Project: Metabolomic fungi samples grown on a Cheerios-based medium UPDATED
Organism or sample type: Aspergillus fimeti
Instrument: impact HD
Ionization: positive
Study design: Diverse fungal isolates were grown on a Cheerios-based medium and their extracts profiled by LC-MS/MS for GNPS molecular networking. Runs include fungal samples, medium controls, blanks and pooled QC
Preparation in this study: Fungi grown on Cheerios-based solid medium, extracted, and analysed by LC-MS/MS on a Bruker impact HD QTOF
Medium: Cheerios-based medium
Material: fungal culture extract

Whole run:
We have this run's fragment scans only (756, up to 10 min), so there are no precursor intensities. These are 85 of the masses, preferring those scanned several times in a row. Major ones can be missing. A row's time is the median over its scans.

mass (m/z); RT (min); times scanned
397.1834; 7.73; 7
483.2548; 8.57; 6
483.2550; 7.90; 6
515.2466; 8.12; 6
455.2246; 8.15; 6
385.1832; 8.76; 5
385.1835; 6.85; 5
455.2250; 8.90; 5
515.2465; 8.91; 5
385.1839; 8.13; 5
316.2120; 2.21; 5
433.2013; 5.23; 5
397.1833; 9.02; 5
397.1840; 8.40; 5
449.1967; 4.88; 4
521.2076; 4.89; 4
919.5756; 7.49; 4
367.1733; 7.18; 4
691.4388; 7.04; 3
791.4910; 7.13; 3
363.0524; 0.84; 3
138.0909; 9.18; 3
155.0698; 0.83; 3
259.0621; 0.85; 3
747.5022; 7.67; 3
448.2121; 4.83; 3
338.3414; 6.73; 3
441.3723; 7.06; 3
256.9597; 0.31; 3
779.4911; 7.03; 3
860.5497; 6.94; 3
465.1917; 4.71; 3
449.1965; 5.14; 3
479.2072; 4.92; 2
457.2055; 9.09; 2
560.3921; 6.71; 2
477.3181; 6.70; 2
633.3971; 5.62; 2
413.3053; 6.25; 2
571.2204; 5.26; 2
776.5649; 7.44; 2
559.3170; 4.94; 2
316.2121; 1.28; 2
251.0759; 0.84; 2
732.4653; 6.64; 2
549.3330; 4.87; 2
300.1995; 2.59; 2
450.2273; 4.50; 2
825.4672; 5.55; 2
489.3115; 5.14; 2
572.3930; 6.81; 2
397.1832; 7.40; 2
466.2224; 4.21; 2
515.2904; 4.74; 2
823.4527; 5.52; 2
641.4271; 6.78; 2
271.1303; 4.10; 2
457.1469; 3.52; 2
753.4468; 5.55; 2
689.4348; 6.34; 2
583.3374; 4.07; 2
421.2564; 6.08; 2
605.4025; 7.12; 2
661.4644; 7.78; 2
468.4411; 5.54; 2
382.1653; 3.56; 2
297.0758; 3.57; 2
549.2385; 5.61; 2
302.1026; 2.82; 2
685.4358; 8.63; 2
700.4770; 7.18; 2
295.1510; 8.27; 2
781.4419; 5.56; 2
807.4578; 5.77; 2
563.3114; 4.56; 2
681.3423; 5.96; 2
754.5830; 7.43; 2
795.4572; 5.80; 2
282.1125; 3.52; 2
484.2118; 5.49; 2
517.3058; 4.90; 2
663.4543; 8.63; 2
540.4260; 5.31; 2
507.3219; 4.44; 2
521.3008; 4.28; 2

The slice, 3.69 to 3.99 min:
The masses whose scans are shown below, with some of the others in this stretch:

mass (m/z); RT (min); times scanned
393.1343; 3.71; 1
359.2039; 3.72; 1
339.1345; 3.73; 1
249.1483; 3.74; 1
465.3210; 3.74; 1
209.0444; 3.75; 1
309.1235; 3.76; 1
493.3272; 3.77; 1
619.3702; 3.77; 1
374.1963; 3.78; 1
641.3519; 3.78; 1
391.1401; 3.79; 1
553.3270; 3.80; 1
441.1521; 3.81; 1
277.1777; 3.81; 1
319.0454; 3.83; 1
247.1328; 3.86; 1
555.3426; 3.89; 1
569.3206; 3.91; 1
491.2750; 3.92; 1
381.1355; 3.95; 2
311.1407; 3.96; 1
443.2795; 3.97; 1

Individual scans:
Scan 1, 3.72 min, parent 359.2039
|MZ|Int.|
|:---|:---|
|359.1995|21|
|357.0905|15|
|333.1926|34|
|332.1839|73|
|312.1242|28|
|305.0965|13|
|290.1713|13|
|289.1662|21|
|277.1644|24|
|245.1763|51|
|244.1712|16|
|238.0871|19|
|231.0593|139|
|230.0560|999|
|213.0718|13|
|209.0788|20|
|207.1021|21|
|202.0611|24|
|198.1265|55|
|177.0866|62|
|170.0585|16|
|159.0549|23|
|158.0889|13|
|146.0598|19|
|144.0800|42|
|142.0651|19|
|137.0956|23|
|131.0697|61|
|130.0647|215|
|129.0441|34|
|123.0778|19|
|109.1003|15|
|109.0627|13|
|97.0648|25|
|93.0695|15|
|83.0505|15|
Composition C14H27N6O5+; not identified further. A better scan would help confirm this. Some main peaks are unassigned, so the spectrum may be mixed.

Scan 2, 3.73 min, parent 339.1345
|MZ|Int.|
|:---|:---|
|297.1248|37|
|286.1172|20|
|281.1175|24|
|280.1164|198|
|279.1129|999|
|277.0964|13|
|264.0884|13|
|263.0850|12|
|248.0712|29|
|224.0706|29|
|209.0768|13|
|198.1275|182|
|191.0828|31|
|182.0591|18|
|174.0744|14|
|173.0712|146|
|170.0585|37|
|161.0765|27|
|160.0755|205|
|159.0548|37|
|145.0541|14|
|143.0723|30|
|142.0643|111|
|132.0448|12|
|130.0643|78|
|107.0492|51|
Best ion formula, uncertain: C19H19N2O4+. A better scan would help confirm this.
Peak formulas, by exact mass:
- 279.1129 C17H15N2O2+
- 198.1275 C14H16N+
- 173.0712 C10H9N2O+
- 160.0755 C10H10NO+
- 142.0643 C10H8N+
- 130.0643 C9H8N+
- 107.0492 C7H7O+

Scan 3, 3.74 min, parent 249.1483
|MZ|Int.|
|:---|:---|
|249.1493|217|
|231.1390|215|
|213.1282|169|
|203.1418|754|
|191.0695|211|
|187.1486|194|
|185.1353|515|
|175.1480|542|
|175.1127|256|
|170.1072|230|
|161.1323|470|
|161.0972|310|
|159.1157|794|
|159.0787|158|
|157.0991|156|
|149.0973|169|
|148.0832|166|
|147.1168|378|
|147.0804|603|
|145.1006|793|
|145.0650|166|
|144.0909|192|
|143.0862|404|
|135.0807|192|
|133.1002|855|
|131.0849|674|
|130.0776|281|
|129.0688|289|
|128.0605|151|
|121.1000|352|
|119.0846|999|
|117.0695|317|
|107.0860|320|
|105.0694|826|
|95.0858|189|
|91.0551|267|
C15H21O3+; most likely C15H20O3 as [M+H]+. No structure assigned. Likely class: Prenol lipids.
Peak formulas, by exact mass:
- 249.1493 precursor
- 203.1418 C14H19O+
- 191.0695 C11H11O3+
- 187.1486 C14H19+
- 175.1480 C13H19+
- 161.1323 C12H17+
- 159.1157 C12H15+
- 147.1168 C11H15+
- 147.0804 C10H11O+
- 145.1006 C11H13+
- 145.0650 C10H9O+
- 143.0862 C11H11+
- 135.0807 C9H11O+
- 133.1002 C10H13+
- 131.0849 C10H11+
- 130.0776 C10H10+•
- 129.0688 C10H9+
- 121.1000 C9H13+
- 119.0846 C9H11+
- 117.0695 C9H9+
- 107.0860 C8H11+
- 105.0694 C8H9+
- 95.0858 C7H11+
Ranked candidates:
- Quadrone, CC1(C)CC23C4COC(=O)C2CCC1C3CC4=O as [M+H]+ 0.11
- gamma-lactone-2-keto[5.5.5.5]fenestrane, CC1(C)CC2(C)CC(=O)C3OC(=O)C4CCC1C432 as [M+H]+ 0.10
- CCC=CC=CC1(C)OC(CC(CO)OC)=CC1=O as [M+H-H2O]+ 0.04
- something else 0.75

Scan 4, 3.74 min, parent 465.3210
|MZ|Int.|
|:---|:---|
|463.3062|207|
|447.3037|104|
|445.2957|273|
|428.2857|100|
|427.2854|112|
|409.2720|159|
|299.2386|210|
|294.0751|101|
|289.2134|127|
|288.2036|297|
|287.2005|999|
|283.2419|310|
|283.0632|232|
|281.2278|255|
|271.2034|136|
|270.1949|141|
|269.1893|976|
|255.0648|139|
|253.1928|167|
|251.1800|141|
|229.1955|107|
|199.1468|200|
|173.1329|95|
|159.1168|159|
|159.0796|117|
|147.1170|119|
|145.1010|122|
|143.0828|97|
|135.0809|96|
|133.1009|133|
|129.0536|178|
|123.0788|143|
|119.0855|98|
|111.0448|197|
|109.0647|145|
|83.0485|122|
Best ion formula, uncertain: C27H45O6+.

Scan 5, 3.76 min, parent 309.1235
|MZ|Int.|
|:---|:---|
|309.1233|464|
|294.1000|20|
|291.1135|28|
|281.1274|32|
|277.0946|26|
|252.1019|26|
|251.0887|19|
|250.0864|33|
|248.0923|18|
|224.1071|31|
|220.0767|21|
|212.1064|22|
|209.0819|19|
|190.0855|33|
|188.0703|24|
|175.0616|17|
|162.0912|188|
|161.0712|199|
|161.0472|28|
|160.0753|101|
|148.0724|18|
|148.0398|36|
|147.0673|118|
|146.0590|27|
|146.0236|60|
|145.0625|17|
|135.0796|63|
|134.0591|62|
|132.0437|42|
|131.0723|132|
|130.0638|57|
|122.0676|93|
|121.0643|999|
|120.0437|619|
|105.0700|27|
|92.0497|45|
Composition C18H17N2O3+; not identified further. Likely class: Benzodiazepines.
Peak formulas, by exact mass:
- 309.1233 precursor
- 162.0912 C10H12NO+
- 161.0712 C9H9N2O+
- 160.0753 C10H10NO+
- 147.0673 C9H9NO+•
- 135.0796 C9H11O+
- 134.0591 C8H8NO+
- 132.0437 C8H6NO+
- 131.0723 C9H9N+•
- 121.0643 C8H9O+
- 120.0437 C7H6NO+
- 92.0497 C6H6N+

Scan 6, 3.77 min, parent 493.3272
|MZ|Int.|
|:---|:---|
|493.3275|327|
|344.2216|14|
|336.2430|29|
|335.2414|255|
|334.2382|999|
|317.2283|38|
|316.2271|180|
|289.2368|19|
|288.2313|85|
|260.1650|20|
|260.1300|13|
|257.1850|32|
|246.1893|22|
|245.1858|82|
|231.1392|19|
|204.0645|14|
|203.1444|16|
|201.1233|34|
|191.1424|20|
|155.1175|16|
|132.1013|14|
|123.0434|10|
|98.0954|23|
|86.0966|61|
Best ion formula, uncertain: C27H45N2O6+.
Peak formulas, by exact mass:
- 493.3275 precursor
- 334.2382 C20H32NO3+
- 316.2271 C20H30NO2+
- 288.2313 C19H30NO+
- 245.1858 C12H25N2O3+
- 86.0966 C5H12N+

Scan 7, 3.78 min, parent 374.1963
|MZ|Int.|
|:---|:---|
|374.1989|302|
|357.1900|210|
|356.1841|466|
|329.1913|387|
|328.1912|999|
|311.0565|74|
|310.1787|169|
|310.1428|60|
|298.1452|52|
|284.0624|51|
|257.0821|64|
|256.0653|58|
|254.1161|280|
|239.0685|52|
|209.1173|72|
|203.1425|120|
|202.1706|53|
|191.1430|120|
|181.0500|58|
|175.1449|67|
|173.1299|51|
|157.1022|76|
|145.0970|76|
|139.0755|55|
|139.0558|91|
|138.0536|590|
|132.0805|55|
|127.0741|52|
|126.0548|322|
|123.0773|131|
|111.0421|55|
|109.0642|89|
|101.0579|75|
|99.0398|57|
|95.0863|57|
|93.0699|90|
Composition C21H28NO5+; not identified further.
Peak formulas, by exact mass:
- 374.1989 precursor
- 356.1841 C21H26NO4+
- 328.1912 C20H26NO3+
- 310.1787 C20H24NO2+
- 310.1428 C19H20NO3+
- 254.1161 C16H16NO2+
- 209.1173 C12H17O3+
- 203.1425 C14H19O+
- 191.1430 C13H19O+
- 181.0500 C9H9O4+
- 139.0755 C8H11O2+
- 132.0805 C9H10N+
- 127.0741 C7H11O2+
- 126.0548 C6H8NO2+
- 109.0642 C7H9O+
- 95.0863 C7H11+
- 93.0699 C7H9+

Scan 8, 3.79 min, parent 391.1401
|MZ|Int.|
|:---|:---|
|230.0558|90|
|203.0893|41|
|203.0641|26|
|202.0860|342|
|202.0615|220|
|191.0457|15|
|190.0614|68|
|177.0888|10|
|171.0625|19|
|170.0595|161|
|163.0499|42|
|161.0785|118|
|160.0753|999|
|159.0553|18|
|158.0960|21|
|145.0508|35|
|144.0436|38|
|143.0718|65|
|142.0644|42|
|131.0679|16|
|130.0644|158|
C21H19N4O4+; most likely C21H18N4O4 as [M+H]+. No structure assigned.
Peak formulas, by exact mass:
- 230.0558 C11H8N3O3+
- 202.0860 C12H12NO2+
- 202.0615 C10H8N3O2+
- 190.0614 C9H8N3O2+
- 170.0595 C11H8NO+
- 163.0499 C8H7N2O2+
- 160.0753 C10H10NO+
- 142.0644 C10H8N+
- 130.0644 C9H8N+
Ranked candidates for C21H18N4O4 [M+H]+:
- COC(=O)C(Cc1c[nH]c2ccccc12)NC(=O)c1n[nH]c(=O)c2ccccc12 0.14
- something else 0.86

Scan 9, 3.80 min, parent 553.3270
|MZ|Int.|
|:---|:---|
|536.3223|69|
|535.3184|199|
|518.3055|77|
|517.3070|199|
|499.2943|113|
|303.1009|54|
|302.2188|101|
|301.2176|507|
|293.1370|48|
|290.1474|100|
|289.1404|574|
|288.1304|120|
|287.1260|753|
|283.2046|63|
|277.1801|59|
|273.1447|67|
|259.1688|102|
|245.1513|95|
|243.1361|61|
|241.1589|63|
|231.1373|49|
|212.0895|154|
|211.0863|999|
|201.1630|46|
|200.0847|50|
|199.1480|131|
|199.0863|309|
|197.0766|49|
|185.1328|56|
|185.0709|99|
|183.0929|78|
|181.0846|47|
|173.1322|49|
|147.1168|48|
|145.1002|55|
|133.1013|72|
Best ion formula, uncertain: C32H45N2O6+.

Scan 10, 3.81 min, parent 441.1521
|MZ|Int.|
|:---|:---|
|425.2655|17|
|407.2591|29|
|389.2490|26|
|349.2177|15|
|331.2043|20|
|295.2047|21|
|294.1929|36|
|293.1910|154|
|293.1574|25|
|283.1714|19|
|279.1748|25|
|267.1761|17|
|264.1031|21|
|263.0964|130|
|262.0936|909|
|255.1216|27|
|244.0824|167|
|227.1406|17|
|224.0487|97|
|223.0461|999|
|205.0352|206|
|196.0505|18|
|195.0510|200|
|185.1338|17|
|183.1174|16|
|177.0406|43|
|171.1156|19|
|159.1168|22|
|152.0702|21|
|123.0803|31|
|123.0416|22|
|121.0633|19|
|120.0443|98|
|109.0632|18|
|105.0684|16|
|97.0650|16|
Best ion formula, uncertain: C20H21N6O6+.
Peak formulas, by exact mass:
- 262.0936 C11H12N5O3+
- 244.0824 C11H10N5O2+
- 223.0461 C8H7N4O4+
- 205.0352 C8H5N4O3+
- 195.0510 C7H7N4O3+
- 177.0406 C7H5N4O2+
- 120.0443 C7H6NO+
Ranked candidates for C20H20N6O6 [M+H]+:
- CCC(NC(=O)c1cnc2nc(O)n(C)c(=O)c2n1)C(=O)Nc1ccccc1C(=O)OC (in silico) 0.11
- CCC(NC(=O)c1cnc2c(n1)c(=O)[nH]c(=O)n2C)C(=O)Nc1ccccc1C(=O)OC (in silico) 0.08
- something else 0.81

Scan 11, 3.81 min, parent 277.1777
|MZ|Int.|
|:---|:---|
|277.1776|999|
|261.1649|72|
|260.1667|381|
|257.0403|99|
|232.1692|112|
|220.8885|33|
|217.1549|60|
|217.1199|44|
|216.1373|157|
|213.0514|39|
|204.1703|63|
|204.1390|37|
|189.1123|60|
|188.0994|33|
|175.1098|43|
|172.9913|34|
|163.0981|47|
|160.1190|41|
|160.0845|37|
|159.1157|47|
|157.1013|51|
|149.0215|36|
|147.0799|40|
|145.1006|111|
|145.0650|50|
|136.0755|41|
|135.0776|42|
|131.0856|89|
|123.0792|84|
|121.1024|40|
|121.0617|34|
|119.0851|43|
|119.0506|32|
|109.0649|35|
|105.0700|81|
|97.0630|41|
Losses from the precursor: C2H4O2 to 217.1549. Low-mass fragments fit 145.1006 C11H13+, 119.0851 C9H11+, 109.0649 C7H9O+.

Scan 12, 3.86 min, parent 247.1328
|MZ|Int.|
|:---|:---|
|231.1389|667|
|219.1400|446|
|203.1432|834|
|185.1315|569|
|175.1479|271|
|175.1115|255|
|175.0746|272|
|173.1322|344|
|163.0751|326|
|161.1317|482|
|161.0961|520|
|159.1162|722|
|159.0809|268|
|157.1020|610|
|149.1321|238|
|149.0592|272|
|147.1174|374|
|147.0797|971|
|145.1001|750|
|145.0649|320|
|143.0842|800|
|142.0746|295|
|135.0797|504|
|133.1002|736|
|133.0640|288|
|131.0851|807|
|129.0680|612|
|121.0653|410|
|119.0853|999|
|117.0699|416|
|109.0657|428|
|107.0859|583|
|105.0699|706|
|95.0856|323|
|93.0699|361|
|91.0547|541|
Composition C15H19O3+; not identified further.
Peak formulas, by exact mass:
- 203.1432 C14H19O+
- 185.1315 C14H17+
- 175.1479 C13H19+
- 175.1115 C12H15O+
- 175.0746 C11H11O2+
- 173.1322 C13H17+
- 163.0751 C10H11O2+
- 161.1317 C12H17+
- 161.0961 C11H13O+
- 159.1162 C12H15+
- 159.0809 C11H11O+
- 149.1321 C11H17+
- 149.0592 C9H9O2+
- 147.1174 C11H15+
- 147.0797 C10H11O+
- 145.1001 C11H13+
- 145.0649 C10H9O+
- 135.0797 C9H11O+
- 133.1002 C10H13+
- 133.0640 C9H9O+
- 131.0851 C10H11+
- 121.0653 C8H9O+
- 119.0853 C9H11+
- 117.0699 C9H9+
- 107.0859 C8H11+
- 105.0699 C8H9+
- 95.0856 C7H11+
- 93.0699 C7H9+
- 91.0547 C7H7+

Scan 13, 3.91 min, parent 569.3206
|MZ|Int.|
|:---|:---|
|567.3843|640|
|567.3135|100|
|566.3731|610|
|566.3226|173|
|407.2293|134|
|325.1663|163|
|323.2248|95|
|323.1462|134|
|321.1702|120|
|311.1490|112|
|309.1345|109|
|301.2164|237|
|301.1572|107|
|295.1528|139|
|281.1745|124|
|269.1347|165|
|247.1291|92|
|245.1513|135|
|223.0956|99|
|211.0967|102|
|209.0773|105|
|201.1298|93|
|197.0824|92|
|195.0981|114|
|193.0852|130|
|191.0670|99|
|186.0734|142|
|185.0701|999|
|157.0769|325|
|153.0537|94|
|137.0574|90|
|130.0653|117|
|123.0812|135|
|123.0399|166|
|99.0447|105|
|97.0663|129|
Low-mass fragments fit 130.0653 C9H8N+.

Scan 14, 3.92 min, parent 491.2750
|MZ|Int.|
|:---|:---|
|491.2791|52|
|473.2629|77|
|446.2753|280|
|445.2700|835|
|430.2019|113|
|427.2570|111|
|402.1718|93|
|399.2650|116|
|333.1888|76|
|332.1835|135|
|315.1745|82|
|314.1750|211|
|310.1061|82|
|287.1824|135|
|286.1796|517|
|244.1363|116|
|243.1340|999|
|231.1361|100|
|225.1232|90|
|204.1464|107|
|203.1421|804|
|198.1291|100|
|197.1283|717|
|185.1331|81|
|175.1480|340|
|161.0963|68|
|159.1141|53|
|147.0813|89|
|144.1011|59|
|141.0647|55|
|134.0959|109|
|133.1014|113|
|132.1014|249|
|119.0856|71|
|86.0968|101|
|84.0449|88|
Composition C26H39N2O7+; not identified further.
Peak formulas, by exact mass:
- 491.2791 precursor
- 473.2629 C26H37N2O6+
- 445.2700 C25H37N2O5+
- 427.2570 C25H35N2O4+
- 315.1745 C23H23O+
- 314.1750 C19H24NO3+
- 286.1796 C18H24NO2+
- 243.1340 C11H19N2O4+
- 225.1232 C11H17N2O3+
- 203.1421 C14H19O+
- 197.1283 C10H17N2O2+
- 185.1331 C14H17+
- 175.1480 C13H19+
- 161.0963 C11H13O+
- 144.1011 C7H14NO2+
- 141.0647 C6H9N2O2+
- 134.0959 C9H12N+
- 133.1014 C10H13+
- 132.1014 C6H14NO2+
- 119.0856 C9H11+
- 86.0968 C5H12N+
- 84.0449 C4H6NO+

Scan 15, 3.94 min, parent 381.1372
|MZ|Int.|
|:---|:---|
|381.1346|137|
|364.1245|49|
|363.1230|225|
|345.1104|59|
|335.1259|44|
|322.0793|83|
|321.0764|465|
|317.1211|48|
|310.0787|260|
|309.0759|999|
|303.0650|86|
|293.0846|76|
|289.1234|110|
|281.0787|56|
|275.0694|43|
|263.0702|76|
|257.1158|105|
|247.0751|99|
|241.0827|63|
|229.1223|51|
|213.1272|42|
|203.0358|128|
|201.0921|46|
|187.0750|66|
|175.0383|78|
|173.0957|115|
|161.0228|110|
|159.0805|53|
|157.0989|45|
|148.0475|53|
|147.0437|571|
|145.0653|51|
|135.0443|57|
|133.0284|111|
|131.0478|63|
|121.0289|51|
Reads as calcium adduct ion (CaC15H30O6Cl+).

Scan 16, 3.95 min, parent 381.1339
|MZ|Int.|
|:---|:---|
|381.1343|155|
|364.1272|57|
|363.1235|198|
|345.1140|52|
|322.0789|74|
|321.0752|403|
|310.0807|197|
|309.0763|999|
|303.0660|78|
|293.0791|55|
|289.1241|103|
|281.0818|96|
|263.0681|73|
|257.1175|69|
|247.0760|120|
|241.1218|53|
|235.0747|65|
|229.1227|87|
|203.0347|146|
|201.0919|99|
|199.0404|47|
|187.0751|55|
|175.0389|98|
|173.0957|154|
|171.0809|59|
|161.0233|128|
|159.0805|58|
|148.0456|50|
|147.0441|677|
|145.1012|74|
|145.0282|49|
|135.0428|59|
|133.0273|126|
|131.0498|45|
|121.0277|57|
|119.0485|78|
Reads as calcium adduct ion (CaC15H30O6Cl+).

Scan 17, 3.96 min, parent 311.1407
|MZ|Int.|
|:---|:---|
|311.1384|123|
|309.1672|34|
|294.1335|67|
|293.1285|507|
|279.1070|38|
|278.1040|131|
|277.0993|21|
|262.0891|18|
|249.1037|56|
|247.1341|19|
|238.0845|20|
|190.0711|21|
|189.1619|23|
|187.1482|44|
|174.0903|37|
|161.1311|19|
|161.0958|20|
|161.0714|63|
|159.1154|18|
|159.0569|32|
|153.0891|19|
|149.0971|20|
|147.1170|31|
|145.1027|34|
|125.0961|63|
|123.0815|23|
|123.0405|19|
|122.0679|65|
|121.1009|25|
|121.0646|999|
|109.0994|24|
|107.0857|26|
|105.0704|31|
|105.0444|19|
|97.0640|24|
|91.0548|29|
Losses from the precursor: H2O to 293.1285. Low-mass fragments fit 125.0961 C8H13O+, 121.0646 C8H9O+. Formula candidates: C16H24O4P+, score 0.36.

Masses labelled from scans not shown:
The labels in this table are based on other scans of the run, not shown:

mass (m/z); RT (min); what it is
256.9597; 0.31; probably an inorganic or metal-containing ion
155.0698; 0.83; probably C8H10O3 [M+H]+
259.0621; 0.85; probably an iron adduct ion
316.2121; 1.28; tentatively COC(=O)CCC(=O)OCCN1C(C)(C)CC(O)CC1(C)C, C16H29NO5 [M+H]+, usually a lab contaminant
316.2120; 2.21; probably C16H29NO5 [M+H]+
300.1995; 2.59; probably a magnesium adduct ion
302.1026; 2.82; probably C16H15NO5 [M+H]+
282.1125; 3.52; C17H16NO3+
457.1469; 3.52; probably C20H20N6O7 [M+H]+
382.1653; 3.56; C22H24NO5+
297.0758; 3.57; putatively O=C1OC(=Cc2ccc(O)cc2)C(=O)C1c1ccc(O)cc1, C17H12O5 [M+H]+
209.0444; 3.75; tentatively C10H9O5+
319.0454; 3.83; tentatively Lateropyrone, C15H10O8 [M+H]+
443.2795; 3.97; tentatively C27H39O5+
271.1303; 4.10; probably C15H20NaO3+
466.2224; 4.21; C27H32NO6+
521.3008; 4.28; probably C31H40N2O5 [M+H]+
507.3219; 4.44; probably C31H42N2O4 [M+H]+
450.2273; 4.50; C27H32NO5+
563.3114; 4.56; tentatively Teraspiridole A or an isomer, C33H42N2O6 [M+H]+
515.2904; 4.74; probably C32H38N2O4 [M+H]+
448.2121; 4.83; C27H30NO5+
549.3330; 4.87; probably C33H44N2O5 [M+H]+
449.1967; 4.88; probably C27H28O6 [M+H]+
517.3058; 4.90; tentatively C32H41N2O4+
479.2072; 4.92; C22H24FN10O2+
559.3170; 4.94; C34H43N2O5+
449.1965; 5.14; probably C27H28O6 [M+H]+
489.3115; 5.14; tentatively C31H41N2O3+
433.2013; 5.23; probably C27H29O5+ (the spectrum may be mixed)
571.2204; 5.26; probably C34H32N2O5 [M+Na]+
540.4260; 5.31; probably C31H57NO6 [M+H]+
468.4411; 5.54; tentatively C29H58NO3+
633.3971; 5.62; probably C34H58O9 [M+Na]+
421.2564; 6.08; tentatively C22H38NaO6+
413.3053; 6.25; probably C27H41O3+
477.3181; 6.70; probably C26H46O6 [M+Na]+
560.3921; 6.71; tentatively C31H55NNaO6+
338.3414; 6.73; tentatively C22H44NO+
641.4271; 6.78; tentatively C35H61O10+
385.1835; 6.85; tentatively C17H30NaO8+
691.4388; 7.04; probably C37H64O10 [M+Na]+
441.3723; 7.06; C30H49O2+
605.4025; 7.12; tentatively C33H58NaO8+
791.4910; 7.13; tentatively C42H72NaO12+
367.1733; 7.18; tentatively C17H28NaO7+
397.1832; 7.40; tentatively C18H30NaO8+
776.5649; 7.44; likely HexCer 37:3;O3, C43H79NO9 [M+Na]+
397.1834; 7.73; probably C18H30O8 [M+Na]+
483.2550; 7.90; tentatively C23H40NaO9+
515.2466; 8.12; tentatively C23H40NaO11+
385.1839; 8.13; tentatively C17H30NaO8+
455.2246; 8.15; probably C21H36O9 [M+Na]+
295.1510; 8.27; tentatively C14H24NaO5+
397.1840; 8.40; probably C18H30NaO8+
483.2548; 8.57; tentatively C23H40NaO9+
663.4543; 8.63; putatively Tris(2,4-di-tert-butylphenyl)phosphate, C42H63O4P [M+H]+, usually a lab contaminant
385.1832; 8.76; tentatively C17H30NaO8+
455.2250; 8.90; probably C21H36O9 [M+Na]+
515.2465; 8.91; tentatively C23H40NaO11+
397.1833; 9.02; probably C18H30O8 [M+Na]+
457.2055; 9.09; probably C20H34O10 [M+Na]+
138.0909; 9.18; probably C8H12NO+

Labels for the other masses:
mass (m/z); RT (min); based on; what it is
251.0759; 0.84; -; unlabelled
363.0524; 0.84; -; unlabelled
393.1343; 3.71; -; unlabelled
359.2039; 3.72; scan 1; probably C14H27N6O5+ (the spectrum may be mixed)
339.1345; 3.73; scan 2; tentatively C19H19N2O4+
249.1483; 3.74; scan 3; probably C15H20O3 [M+H]+
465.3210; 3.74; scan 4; tentatively C27H45O6+
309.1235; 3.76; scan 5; C18H17N2O3+
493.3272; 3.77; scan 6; tentatively C27H45N2O6+
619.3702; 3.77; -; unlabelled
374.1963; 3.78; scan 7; C21H28NO5+
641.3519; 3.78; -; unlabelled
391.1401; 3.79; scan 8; probably C21H18N4O4 [M+H]+
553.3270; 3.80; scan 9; tentatively C32H45N2O6+
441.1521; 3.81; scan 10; tentatively C20H21N6O6+
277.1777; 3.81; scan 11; unlabelled
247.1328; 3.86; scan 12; C15H19O3+
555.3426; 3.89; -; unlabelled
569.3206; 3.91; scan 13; unlabelled
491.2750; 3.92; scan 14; C26H39N2O7+
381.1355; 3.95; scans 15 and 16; probably a calcium adduct ion
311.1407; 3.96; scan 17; unlabelled
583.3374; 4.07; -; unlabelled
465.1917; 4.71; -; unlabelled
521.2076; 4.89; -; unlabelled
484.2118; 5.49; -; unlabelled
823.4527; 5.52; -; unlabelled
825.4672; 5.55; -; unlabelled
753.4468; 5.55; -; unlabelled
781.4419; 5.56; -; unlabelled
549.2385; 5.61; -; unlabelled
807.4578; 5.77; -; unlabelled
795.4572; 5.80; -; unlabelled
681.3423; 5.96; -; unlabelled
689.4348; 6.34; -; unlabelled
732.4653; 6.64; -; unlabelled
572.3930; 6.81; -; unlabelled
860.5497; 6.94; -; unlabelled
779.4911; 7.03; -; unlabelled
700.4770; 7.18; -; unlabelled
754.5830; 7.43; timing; probably [M+H]+ of the molecule that gives 776.5649 (likely HexCer 37:3;O3)
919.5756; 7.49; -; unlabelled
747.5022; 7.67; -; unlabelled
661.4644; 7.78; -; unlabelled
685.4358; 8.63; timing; probably [M+Na]+ of the molecule that gives 663.4543 (putatively Tris(2,4-di-tert-butylphenyl)phosphate), usually a lab contaminant

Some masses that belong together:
- At 7.44 min, 2 masses probably come from one molecule, likely HexCer 37:3;O3 (C43H79NO9): 776.5649 [M+Na]+ and 754.5830 [M+H]+.
- At 8.63 min, 2 masses probably come from one molecule, putatively Tris(2,4-di-tert-butylphenyl)phosphate (C42H63O4P), usually a lab contaminant: 663.4543 [M+H]+ and 685.4358 [M+Na]+.